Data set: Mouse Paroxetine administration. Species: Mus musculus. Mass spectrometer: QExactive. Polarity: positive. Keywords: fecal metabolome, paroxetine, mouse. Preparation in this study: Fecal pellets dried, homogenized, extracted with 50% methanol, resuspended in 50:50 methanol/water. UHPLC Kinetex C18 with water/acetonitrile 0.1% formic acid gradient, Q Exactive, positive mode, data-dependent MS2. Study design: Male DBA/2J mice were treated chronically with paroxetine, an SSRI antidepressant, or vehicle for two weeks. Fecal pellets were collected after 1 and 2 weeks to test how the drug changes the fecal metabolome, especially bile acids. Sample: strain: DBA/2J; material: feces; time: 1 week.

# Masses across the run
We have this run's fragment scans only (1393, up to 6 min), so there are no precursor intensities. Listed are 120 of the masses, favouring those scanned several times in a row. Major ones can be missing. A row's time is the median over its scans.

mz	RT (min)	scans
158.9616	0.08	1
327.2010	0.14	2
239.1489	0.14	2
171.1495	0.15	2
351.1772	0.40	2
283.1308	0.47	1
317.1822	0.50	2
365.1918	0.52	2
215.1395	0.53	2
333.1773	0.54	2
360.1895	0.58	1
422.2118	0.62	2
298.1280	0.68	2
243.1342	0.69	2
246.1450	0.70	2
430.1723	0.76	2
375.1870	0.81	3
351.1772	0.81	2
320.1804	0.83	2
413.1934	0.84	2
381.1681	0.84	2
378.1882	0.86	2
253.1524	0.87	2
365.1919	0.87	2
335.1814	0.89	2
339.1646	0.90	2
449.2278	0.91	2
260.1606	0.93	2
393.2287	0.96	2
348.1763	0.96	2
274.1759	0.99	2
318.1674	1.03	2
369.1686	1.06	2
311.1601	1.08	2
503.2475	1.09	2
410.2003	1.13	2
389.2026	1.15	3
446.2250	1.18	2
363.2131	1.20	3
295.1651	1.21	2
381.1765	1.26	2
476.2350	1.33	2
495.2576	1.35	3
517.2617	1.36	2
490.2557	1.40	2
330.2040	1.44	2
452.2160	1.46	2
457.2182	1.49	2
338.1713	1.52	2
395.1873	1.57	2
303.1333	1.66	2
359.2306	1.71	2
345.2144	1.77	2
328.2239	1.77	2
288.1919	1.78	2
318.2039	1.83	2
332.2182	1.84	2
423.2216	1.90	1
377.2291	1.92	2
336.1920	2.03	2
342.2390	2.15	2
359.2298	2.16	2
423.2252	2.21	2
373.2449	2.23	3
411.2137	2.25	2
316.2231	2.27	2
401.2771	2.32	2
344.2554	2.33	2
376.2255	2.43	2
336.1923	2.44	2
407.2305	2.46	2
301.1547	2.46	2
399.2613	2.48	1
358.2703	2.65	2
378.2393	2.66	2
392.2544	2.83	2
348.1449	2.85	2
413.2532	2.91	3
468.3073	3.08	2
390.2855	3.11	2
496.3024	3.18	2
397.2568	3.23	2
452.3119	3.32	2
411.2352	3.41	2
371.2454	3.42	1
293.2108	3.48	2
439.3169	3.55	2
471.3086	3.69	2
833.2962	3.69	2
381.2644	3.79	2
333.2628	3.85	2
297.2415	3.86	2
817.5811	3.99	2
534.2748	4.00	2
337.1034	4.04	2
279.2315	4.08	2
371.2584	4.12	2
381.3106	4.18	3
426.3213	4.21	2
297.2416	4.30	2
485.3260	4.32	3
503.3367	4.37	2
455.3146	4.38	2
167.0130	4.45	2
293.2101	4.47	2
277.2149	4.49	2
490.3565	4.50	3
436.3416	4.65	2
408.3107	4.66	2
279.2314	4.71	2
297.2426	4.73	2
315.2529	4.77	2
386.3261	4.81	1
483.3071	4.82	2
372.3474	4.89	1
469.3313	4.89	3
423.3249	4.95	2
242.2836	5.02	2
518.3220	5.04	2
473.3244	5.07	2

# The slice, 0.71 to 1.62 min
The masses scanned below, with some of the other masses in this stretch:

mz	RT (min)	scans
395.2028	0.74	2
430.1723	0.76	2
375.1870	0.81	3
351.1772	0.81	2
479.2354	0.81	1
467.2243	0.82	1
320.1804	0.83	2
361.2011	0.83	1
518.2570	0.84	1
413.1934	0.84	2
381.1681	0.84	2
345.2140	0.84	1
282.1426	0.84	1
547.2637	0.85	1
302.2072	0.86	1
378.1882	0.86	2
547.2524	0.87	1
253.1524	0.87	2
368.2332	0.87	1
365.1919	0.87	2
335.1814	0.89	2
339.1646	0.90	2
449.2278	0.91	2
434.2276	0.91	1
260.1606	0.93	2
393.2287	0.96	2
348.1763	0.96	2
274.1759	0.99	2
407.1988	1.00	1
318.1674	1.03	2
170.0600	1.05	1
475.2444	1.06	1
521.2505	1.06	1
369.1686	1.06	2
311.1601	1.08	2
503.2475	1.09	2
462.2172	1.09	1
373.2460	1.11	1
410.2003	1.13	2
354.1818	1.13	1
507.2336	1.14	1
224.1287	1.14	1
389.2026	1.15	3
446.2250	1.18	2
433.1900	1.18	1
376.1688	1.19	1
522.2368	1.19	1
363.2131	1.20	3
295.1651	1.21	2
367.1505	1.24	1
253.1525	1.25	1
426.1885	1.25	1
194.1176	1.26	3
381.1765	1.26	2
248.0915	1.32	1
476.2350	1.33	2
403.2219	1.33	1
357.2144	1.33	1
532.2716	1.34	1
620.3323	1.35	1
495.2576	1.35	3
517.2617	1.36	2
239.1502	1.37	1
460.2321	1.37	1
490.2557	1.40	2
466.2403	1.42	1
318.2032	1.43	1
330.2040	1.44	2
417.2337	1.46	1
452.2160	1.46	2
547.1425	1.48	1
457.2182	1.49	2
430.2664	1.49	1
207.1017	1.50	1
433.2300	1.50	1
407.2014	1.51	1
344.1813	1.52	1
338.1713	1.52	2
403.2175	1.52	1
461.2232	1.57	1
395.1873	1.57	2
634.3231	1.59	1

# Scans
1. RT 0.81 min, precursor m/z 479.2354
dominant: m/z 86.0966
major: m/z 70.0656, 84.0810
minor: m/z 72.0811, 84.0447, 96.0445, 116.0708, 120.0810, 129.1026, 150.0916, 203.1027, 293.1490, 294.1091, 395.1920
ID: Fragments with one fitting formula: 116.0708 C5H10NO2+, 86.0966 C5H12N+, 84.0810 C5H10N+, 84.0447 C4H6NO+, 72.0811 C4H10N+, 70.0656 C4H8N+. Possible markers: 86.0966 (leucine or isoleucine immonium), 84.0810 (lysine or pipecolate immonium), 70.0656 (proline immonium). No formula scored well. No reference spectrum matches.

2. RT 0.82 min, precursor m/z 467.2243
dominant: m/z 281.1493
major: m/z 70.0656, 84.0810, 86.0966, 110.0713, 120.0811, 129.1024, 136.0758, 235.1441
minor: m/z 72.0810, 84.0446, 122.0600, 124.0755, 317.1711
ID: Fragments with one fitting formula: 110.0713 C5H8N3+, 86.0966 C5H12N+, 84.0810 C5H10N+, 84.0446 C4H6NO+, 72.0810 C4H10N+, 70.0656 C4H8N+. Possible markers: 110.0713 (histidine immonium), 86.0966 (leucine or isoleucine immonium), 84.0810 (lysine or pipecolate immonium). No formula scored well. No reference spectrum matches.

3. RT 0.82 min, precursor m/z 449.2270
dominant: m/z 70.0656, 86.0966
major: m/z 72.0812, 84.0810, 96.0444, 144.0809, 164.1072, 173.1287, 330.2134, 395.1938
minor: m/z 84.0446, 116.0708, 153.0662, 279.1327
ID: Ion formula probably C18H33N4O9+. Confidence 0.59.
Peaks: 70.0656 C4H8N+; 72.0812 C4H10N+; 84.0446 C4H6NO+; 84.0810 C5H10N+; 86.0966 C5H12N+; 96.0444 C5H6NO+; 116.0708 C5H10NO2+; 144.0809 C10H10N+; 153.0662 C7H9N2O2+; 164.1072 C10H14NO+; 173.1287 C8H17N2O2+; 395.1938 C18H27N4O6+ (3 H2O lost)

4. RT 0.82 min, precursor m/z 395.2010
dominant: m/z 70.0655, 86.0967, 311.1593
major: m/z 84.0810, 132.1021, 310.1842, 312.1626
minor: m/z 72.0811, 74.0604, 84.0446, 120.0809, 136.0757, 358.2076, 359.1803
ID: C16H31N2O9+; most likely C16H30N2O9 as [M+H]+. No structure assigned. Confidence 0.71.
Peaks: 70.0655 C4H8N+; 72.0811 C4H10N+; 74.0604 C3H8NO+; 84.0446 C4H6NO+; 84.0810 C5H10N+; 86.0967 C5H12N+; 132.1021 C6H14NO2+; 136.0757 C8H10NO+; 311.1593 C15H23N2O5+; 359.1803 C16H27N2O7+ (2 H2O lost)

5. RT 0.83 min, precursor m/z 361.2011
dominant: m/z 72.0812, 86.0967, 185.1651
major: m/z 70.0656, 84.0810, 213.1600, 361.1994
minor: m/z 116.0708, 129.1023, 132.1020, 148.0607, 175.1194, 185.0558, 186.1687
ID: Fragments with one fitting formula: 116.0708 C5H10NO2+, 86.0967 C5H12N+, 84.0810 C5H10N+, 72.0812 C4H10N+, 70.0656 C4H8N+. Possible markers: 86.0967 (leucine or isoleucine immonium), 84.0810 (lysine or pipecolate immonium), 70.0656 (proline immonium). No formula scored well. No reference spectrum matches.

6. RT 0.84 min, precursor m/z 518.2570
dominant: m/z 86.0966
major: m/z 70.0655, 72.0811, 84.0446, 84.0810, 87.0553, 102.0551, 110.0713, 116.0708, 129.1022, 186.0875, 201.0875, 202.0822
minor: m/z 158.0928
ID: Fragments with one fitting formula: 116.0708 C5H10NO2+, 102.0551 C4H8NO2+, 87.0553 C3H7N2O+, 86.0966 C5H12N+, 84.0810 C5H10N+, 84.0446 C4H6NO+, 72.0811 C4H10N+, 70.0655 C4H8N+. Possible markers: 86.0966 (leucine or isoleucine immonium), 84.0810 (lysine or pipecolate immonium), 84.0446 (glutamate or glutamine fragment). No formula scored well. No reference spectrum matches.

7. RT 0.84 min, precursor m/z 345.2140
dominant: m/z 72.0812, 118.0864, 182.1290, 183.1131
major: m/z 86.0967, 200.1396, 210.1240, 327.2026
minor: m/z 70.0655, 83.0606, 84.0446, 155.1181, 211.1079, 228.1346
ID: [M+H]+ of C15H28N4O5; a weak lead is Gln-Val-Val, CC(C)C(NC(=O)C(NC(=O)C(N)CCC(N)=O)C(C)C)C(=O)O or something close to it. Confidence 0.51.
Peaks: 70.0655 C4H8N+; 72.0812 C4H10N+; 83.0606 C4H7N2+; 84.0446 C4H6NO+; 86.0967 C5H12N+; 118.0864 C5H12NO2+; 155.1181 C8H15N2O+ (C7H14N2O4 lost); 182.1290 C9H16N3O+ (C6H13NO4 lost); 183.1131 C9H15N2O2+ (C6H14N2O3 lost); 200.1396 C9H18N3O2+ (C6H11NO3 lost); 210.1240 C10H16N3O2+ (C5H13NO3 lost); 211.1079 C10H15N2O3+ (C5H14N2O2 lost); 228.1346 C10H18N3O3+ (C5H11NO2 lost); 327.2026 C15H27N4O4+ (H2O lost)
Possible structures for C15H28N4O5 [M+H]+ (probability): Gln-Val-Val, CC(C)C(NC(=O)C(NC(=O)C(N)CCC(N)=O)C(C)C)C(=O)O: 39%; not listed: 61%

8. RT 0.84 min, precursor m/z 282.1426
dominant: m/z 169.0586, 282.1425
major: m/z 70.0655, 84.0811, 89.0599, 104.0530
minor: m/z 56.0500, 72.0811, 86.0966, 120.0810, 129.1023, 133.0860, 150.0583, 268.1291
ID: C11H21N3NaO4+; most likely C11H21N3O4 as [M+Na]+. No structure assigned. Confidence 0.78.
Peaks: 56.0500 C3H6N+; 70.0655 C4H8N+; 72.0811 C4H10N+; 84.0811 C5H10N+ (C6H11N2NaO4 lost); 86.0966 C5H12N+ (C6H9N2NaO4 lost); 89.0599 C4H9O2+ (C7H12N3NaO2 lost); 133.0860 C6H13O3+ (C5H8N3NaO lost); 169.0586 C5H10N2NaO3+ (C6H11NO lost); 282.1425 precursor

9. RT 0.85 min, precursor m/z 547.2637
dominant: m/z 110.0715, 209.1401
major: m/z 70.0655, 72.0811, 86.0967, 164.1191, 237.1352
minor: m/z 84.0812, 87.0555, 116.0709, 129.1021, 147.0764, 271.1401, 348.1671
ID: Fragments with one fitting formula: 147.0764 C5H11N2O3+, 116.0709 C5H10NO2+, 87.0555 C3H7N2O+, 86.0967 C5H12N+, 84.0812 C5H10N+, 72.0811 C4H10N+, 70.0655 C4H8N+. Possible markers: 86.0967 (leucine or isoleucine immonium), 84.0812 (lysine or pipecolate immonium), 70.0655 (proline immonium). No formula scored well. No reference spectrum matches.

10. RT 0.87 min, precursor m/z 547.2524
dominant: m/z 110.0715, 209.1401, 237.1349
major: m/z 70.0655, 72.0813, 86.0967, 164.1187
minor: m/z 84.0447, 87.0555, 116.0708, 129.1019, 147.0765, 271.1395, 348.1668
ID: C25H35N6O8+; most likely C25H34N6O8 as [M+H]+. No structure assigned. Confidence 0.86. Likely class: Polypeptides.
Peaks: 70.0655 C4H8N+; 72.0813 C4H10N+; 84.0447 C4H6NO+; 86.0967 C5H12N+; 87.0555 C3H7N2O+; 110.0715 C5H8N3+; 116.0708 C5H10NO2+; 147.0765 C5H11N2O3+; 164.1187 C9H14N3+; 209.1401 C10H17N4O+
Possible structures for C25H34N6O8 [M+H]+ (probability): CC(C)C(NC(=O)C(N)Cc1cnc[nH]1)C(=O)NC(CCC(=O)O)C(=O)NC(Cc1ccc(O)cc1)C(=O)O (in silico): 15%; CC(C)C(NC(=O)C(N)Cc1cnc[nH]1)C(=O)NC(Cc1ccc(O)cc1)C(=O)NC(CCC(=O)O)C(=O)O (in silico): 3%; not listed: 82%

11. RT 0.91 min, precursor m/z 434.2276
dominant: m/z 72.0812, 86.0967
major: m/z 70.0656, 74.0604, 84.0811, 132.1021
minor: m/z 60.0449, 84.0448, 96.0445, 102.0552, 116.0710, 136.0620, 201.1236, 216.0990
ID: Fragments with one fitting formula: 116.0710 C5H10NO2+, 102.0552 C4H8NO2+, 86.0967 C5H12N+, 84.0811 C5H10N+, 84.0448 C4H6NO+, 74.0604 C3H8NO+, 72.0812 C4H10N+, 70.0656 C4H8N+, 60.0449 C2H6NO+. Possible markers: 86.0967 (leucine or isoleucine immonium), 84.0811 (lysine or pipecolate immonium), 84.0448 (glutamate or glutamine fragment). Formula candidates: C22H32N3O6+ 0.12. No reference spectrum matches.

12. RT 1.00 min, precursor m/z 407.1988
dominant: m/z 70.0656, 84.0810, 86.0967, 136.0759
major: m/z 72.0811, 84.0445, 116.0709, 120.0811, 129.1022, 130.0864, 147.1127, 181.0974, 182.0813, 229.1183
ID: Fragments with one fitting formula: 147.1127 C6H15N2O2+, 116.0709 C5H10NO2+, 86.0967 C5H12N+, 84.0810 C5H10N+, 84.0445 C4H6NO+, 72.0811 C4H10N+, 70.0656 C4H8N+. Possible markers: 86.0967 (leucine or isoleucine immonium), 84.0810 (lysine or pipecolate immonium), 84.0445 (glutamate or glutamine fragment). No formula scored well. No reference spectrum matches.

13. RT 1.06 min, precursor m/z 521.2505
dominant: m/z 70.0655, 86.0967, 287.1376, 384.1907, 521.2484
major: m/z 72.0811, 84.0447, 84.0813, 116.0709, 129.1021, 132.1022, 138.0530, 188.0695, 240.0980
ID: C25H34N6NaO5+; most likely C25H34N6O5 as [M+Na]+. No structure assigned. This ion alone may not settle the call. Confidence 0.76.
Peaks: 70.0655 C4H8N+; 72.0811 C4H10N+; 84.0447 C4H6NO+; 84.0813 C5H10N+; 86.0967 C5H12N+; 116.0709 C5H10NO2+; 132.1022 C6H14NO2+; 138.0530 C5H9NNaO2+; 240.0980 C10H14N3O4+; 287.1376 C14H20N2NaO3+; 521.2484 precursor

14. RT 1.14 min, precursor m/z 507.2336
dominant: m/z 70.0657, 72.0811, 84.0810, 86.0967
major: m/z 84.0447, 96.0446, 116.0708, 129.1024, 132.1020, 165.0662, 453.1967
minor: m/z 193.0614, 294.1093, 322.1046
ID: Fragments with one fitting formula: 116.0708 C5H10NO2+, 96.0446 C5H6NO+, 86.0967 C5H12N+, 84.0810 C5H10N+, 84.0447 C4H6NO+, 72.0811 C4H10N+, 70.0657 C4H8N+. Possible markers: 86.0967 (leucine or isoleucine immonium), 84.0810 (lysine or pipecolate immonium), 84.0447 (glutamate or glutamine fragment). Formula candidates: C25H35N2O9+ 0.23. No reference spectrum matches.

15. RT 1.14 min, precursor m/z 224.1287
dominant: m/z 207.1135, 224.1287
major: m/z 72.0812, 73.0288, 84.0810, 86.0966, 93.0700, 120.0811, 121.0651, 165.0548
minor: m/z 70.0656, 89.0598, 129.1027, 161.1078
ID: Ion formula C12H18NO3+; adduct and structure open. This scan alone may not settle the call. Confidence 0.93.
Peaks: 70.0656 C4H8N+ (C8H10O3 lost); 72.0812 C4H10N+ (C8H8O3 lost); 73.0288 C3H5O2+ (C9H13NO lost); 84.0810 C5H10N+ (C7H8O3 lost); 86.0966 C5H12N+ (C7H6O3 lost); 93.0700 C7H9+ (C5H9NO3 lost); 121.0651 C8H9O+ (C4H9NO2 lost); 165.0548 C9H9O3+ (C3H9N lost); 224.1287 precursor

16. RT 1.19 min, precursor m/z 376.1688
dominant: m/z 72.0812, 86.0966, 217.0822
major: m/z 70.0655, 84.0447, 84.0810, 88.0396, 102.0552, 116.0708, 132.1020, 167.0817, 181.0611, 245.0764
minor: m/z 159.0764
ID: C15H26N3O8+; most likely C15H25N3O8 as [M+H]+. No structure assigned. Confidence 0.88.
Peaks: 70.0655 C4H8N+; 72.0812 C4H10N+; 84.0447 C4H6NO+; 84.0810 C5H10N+; 86.0966 C5H12N+; 88.0396 C3H6NO2+; 102.0552 C4H8NO2+; 116.0708 C5H10NO2+; 132.1020 C6H14NO2+; 159.0764 C6H11N2O3+; 167.0817 C8H11N2O2+; 181.0611 C8H9N2O3+ (C7H17NO5 lost); 217.0822 C8H13N2O5+ (C7H13NO3 lost); 245.0764 C9H13N2O6+ (C6H13NO2 lost)
Possible structures for C15H25N3O8 [M+H]+ (probability): Asp-Glu-Ile, CCC(C)C(NC(=O)C(CCC(=O)O)NC(=O)C(N)CC(=O)O)C(=O)O: 12%; Asp-Glu-Leu, CC(C)CC(NC(=O)C(CCC(=O)O)NC(=O)C(N)CC(=O)O)C(=O)O: 10%; Glu-Asp-Leu, CC(C)CC(NC(=O)C(CC(=O)O)NC(=O)C(N)CCC(=O)O)C(=O)O: 3%; not listed: 75%

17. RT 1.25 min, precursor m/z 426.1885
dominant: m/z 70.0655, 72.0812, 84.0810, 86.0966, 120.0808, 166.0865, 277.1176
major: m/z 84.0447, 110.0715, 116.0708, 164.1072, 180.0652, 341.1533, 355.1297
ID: Fragments with one fitting formula: 116.0708 C5H10NO2+, 86.0966 C5H12N+, 84.0810 C5H10N+, 84.0447 C4H6NO+, 72.0812 C4H10N+, 70.0655 C4H8N+. Possible markers: 86.0966 (leucine or isoleucine immonium), 84.0810 (lysine or pipecolate immonium), 84.0447 (glutamate or glutamine fragment). Formula candidates: C19H28N3O8+ 0.18. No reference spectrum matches.

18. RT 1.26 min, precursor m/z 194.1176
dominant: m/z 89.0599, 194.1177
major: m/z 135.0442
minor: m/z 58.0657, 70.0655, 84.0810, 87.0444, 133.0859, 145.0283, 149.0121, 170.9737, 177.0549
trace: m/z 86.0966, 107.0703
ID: Ion formula C11H16NO2+; adduct and structure open. Confidence 0.93.
Peaks: 58.0657 C3H8N+ (C8H8O2 lost); 70.0655 C4H8N+ (C7H8O2 lost); 84.0810 C5H10N+ (C6H6O2 lost); 86.0966 C5H12N+ (C6H4O2 lost); 87.0444 C4H7O2+ (C7H9N lost); 135.0442 C8H7O2+ (C3H9N lost); 194.1177 precursor
Possible structures for C11H16NO2 [M]+ (probability): (4-carboxyphenyl)methyl-trimethylazanium, C[N+](C)(C)Cc1ccc(C(=O)O)cc1: 10%; not listed: 90%

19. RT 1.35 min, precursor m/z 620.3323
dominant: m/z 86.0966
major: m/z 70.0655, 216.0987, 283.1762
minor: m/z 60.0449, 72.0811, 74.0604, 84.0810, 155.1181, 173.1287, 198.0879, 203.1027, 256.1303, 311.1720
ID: Fragments with one fitting formula: 86.0966 C5H12N+, 84.0810 C5H10N+, 74.0604 C3H8NO+, 72.0811 C4H10N+, 70.0655 C4H8N+, 60.0449 C2H6NO+. Possible markers: 86.0966 (leucine or isoleucine immonium), 70.0655 (proline immonium). No formula scored well. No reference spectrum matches.

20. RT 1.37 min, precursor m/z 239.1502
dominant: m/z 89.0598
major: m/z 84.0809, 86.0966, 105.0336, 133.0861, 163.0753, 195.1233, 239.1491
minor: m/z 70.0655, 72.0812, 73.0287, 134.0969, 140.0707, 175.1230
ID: Fragments with one fitting formula: 134.0969 C9H12N+, 89.0598 C4H9O2+, 86.0966 C5H12N+, 84.0809 C5H10N+, 72.0812 C4H10N+, 70.0655 C4H8N+. Possible markers: 89.0598 (polyethylene glycol unit), 86.0966 (leucine or isoleucine immonium), 84.0809 (lysine or pipecolate immonium). No formula scored well. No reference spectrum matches.

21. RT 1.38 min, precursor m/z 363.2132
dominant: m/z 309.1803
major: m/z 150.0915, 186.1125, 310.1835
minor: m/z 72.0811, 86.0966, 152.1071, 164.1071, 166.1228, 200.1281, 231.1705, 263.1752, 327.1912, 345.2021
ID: C16H31N2O7+; most likely C16H30N2O7 as [M+H]+. No structure assigned. Confidence 0.74.
Peaks: 72.0811 C4H10N+; 86.0966 C5H12N+; 150.0915 C9H12NO+; 152.1071 C9H14NO+; 164.1071 C10H14NO+; 166.1228 C10H16NO+ (C6H15NO6 lost); 186.1125 C9H16NO3+ (C7H15NO4 lost); 200.1281 C10H18NO3+ (C6H13NO4 lost); 231.1705 C11H23N2O3+ (C5H8O4 lost); 263.1752 C15H23N2O2+; 309.1803 C16H25N2O4+ (3 H2O lost); 327.1912 C16H27N2O5+ (2 H2O lost); 345.2021 C16H29N2O6+ (H2O lost)

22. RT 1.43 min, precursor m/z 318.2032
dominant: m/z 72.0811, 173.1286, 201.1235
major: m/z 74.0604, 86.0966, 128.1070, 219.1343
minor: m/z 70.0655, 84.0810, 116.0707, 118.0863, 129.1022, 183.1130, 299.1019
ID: C14H28N3O5+; most likely C14H27N3O5 as [M+H]+. No structure assigned. Confidence 0.99.
Peaks: 70.0655 C4H8N+; 72.0811 C4H10N+; 74.0604 C3H8NO+; 84.0810 C5H10N+; 86.0966 C5H12N+; 116.0707 C5H10NO2+; 118.0863 C5H12NO2+; 128.1070 C7H14NO+ (C7H14N2O4 lost); 173.1286 C8H17N2O2+ (C6H11NO3 lost); 183.1130 C9H15N2O2+ (C5H13NO3 lost); 201.1235 C9H17N2O3+ (C5H11NO2 lost); 219.1343 C9H19N2O4+ (C5H9NO lost)
Possible structures for C14H27N3O5 [M+H]+ (probability): Val-Thr-Val, CC(C)C(N)C(=O)NC(C(=O)NC(C(=O)O)C(C)C)C(C)O: 49%; not listed: 51%

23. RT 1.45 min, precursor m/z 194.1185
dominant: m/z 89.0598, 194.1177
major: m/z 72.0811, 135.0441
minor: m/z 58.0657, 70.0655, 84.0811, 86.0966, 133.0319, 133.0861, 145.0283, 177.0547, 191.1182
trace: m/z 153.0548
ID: Ion formula C11H16NO2+; adduct and structure open. Confidence 0.93.
Peaks: 58.0657 C3H8N+ (C8H8O2 lost); 70.0655 C4H8N+ (C7H8O2 lost); 72.0811 C4H10N+ (C7H6O2 lost); 84.0811 C5H10N+ (C6H6O2 lost); 86.0966 C5H12N+ (C6H4O2 lost); 135.0441 C8H7O2+ (C3H9N lost); 194.1177 precursor
Possible structures for C11H16NO2 [M]+ (probability): (4-carboxyphenyl)methyl-trimethylazanium, C[N+](C)(C)Cc1ccc(C(=O)O)cc1: 10%; not listed: 90%

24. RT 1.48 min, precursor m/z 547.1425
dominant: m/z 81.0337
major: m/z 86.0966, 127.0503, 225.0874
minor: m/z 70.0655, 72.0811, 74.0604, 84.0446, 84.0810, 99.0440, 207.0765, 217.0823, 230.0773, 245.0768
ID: Fragments with one fitting formula: 127.0503 C5H7N2O2+, 86.0966 C5H12N+, 84.0810 C5H10N+, 84.0446 C4H6NO+, 81.0337 C5H5O+, 74.0604 C3H8NO+, 72.0811 C4H10N+, 70.0655 C4H8N+. Possible markers: 86.0966 (leucine or isoleucine immonium), 70.0655 (proline immonium). No formula scored well. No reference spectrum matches.

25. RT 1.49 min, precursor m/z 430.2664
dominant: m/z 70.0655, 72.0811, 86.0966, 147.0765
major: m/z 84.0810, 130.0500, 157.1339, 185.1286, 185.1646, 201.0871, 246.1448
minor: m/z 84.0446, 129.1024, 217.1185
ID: C19H36N5O6+; most likely C19H35N5O6 as [M+H]+. No structure assigned. This scan alone may not settle the call. Confidence 0.72.
Peaks: 70.0655 C4H8N+; 72.0811 C4H10N+; 84.0446 C4H6NO+; 84.0810 C5H10N+; 86.0966 C5H12N+; 130.0500 C5H8NO3+; 147.0765 C5H11N2O3+; 157.1339 C8H17N2O+; 185.1286 C9H17N2O2+; 185.1646 C10H21N2O+; 201.0871 C8H13N2O4+; 217.1185 C9H17N2O4+; 246.1448 C10H20N3O4+ (C9H16N2O2 lost)

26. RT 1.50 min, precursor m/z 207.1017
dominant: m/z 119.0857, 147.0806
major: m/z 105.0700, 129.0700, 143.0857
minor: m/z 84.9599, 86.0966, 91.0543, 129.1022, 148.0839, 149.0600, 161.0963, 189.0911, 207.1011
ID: Neutral losses: H2O to 189.0911, CH2O2 to 161.0963, C2H4O2 to 147.0806, CH2O2 + H2O to 143.0857. Fragments with one fitting formula: 143.0857 C11H11+, 129.0700 C10H9+, 119.0857 C9H11+, 105.0700 C8H9+, 91.0543 C7H7+, 86.0966 C5H12N+. Possible markers: 91.0543 (benzyl or tropylium), 86.0966 (leucine or isoleucine immonium). No formula scored well. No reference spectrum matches.

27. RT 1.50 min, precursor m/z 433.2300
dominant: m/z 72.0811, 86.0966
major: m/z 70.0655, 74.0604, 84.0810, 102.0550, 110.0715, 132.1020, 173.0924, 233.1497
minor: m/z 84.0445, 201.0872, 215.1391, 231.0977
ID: C18H33N4O8+; most likely C18H32N4O8 as [M+H]+. No structure assigned. Confidence 0.88. Likely class: Polypeptides.
Peaks: 70.0655 C4H8N+; 72.0811 C4H10N+; 74.0604 C3H8NO+; 84.0445 C4H6NO+; 84.0810 C5H10N+; 86.0966 C5H12N+; 102.0550 C4H8NO2+; 110.0715 C5H8N3+; 132.1020 C6H14NO2+; 173.0924 C7H13N2O3+; 201.0872 C8H13N2O4+; 215.1391 C10H19N2O3+; 231.0977 C9H15N2O5+; 233.1497 C10H21N2O4+

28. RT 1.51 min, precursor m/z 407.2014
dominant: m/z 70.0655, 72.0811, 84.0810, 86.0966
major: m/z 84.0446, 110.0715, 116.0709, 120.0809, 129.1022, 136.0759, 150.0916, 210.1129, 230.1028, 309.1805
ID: Fragments with one fitting formula: 116.0709 C5H10NO2+, 86.0966 C5H12N+, 84.0810 C5H10N+, 84.0446 C4H6NO+, 72.0811 C4H10N+, 70.0655 C4H8N+. Possible markers: 86.0966 (leucine or isoleucine immonium), 84.0810 (lysine or pipecolate immonium), 84.0446 (glutamate or glutamine fragment). Formula candidates: C17H31N2O9+ 0.14. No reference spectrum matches.

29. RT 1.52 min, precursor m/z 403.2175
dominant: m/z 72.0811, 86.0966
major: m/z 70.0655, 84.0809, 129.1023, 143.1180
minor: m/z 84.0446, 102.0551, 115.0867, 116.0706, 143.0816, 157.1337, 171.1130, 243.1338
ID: C17H31N4O7+; most likely C17H30N4O7 as [M+H]+. No structure assigned. Confidence 0.92.
Peaks: 70.0655 C4H8N+; 72.0811 C4H10N+; 84.0446 C4H6NO+; 84.0809 C5H10N+; 86.0966 C5H12N+; 102.0551 C4H8NO2+; 115.0867 C5H11N2O+; 116.0706 C5H10NO2+; 143.0816 C6H11N2O2+; 143.1180 C7H15N2O+; 157.1337 C8H17N2O+; 171.1130 C8H15N2O2+; 243.1338 C11H19N2O4+ (C6H12N2O3 lost)

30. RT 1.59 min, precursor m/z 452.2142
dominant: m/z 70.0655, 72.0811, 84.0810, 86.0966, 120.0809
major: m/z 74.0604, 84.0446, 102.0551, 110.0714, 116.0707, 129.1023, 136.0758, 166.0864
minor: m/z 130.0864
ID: Fragments with one fitting formula: 116.0707 C5H10NO2+, 102.0551 C4H8NO2+, 86.0966 C5H12N+, 84.0810 C5H10N+, 84.0446 C4H6NO+, 74.0604 C3H8NO+, 72.0811 C4H10N+, 70.0655 C4H8N+. Possible markers: 86.0966 (leucine or isoleucine immonium), 84.0810 (lysine or pipecolate immonium), 84.0446 (glutamate or glutamine fragment). No formula scored well. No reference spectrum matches.

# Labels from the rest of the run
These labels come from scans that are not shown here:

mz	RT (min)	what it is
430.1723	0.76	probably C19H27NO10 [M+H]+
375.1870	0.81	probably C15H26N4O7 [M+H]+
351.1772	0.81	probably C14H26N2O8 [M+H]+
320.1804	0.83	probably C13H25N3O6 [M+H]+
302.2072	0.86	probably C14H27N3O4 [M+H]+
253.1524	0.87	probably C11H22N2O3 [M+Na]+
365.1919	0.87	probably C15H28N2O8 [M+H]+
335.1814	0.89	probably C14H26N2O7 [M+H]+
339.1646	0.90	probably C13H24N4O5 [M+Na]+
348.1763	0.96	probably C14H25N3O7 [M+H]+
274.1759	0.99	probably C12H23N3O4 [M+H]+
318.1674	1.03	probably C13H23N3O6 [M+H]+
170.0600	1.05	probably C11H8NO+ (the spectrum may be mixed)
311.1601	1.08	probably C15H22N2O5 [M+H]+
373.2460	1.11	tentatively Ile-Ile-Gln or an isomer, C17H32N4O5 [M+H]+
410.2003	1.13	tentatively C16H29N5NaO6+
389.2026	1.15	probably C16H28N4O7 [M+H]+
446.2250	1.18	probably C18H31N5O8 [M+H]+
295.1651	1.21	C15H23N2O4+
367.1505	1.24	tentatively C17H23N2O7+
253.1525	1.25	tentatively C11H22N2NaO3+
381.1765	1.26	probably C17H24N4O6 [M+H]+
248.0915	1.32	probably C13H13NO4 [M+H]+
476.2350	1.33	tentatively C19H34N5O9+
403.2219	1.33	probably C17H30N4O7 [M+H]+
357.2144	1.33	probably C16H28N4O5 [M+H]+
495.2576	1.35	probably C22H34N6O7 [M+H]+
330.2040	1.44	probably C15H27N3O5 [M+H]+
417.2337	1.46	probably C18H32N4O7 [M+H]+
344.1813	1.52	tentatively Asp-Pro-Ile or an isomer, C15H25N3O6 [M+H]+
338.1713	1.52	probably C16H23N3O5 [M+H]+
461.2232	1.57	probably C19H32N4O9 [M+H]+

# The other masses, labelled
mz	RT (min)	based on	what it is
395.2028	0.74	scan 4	probably C16H30N2O9 [M+H]+
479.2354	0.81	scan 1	unassigned
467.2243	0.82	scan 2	unassigned
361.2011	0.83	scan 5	unassigned
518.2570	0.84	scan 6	unassigned
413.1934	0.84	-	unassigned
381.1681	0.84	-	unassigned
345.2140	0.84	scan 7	tentatively Gln-Val-Val or an isomer, C15H28N4O5 [M+H]+
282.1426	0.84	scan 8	probably C11H21N3O4 [M+Na]+
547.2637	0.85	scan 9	unassigned
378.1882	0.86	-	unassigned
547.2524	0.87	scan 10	probably C25H34N6O8 [M+H]+
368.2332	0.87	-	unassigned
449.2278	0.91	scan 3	tentatively C18H33N4O9+
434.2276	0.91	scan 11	unassigned
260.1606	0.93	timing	probably [M+H]+ of the molecule that gives 282.1426 (C11H21N3O4)
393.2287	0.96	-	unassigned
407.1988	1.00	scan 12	unassigned
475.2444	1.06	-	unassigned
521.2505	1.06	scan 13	probably C25H34N6O5 [M+Na]+
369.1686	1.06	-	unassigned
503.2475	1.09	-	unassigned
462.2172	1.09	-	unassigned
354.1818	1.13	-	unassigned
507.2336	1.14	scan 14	unassigned
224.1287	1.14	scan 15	probably C12H18NO3+
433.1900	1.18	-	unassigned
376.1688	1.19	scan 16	probably C15H25N3O8 [M+H]+
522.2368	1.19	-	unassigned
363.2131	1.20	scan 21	probably C16H30N2O7 [M+H]+
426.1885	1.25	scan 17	unassigned
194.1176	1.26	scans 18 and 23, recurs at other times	C11H16NO2+ (perhaps background, or a peak's tail)
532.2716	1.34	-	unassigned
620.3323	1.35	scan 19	unassigned
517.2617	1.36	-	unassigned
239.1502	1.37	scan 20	unassigned
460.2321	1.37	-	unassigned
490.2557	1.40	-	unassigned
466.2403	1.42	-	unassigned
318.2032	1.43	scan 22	probably C14H27N3O5 [M+H]+
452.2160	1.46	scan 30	unassigned
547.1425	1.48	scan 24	unassigned
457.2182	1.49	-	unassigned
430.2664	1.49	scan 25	probably C19H35N5O6 [M+H]+
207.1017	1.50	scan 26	unassigned
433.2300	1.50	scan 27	probably C18H32N4O8 [M+H]+
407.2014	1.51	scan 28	unassigned
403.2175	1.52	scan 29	probably C17H30N4O7 [M+H]+
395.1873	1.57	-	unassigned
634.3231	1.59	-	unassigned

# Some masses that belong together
- At 0.84 min, 2 masses probably come from one molecule, C11H21N3O4: 282.1426 [M+Na]+ and 260.1606 [M+H]+.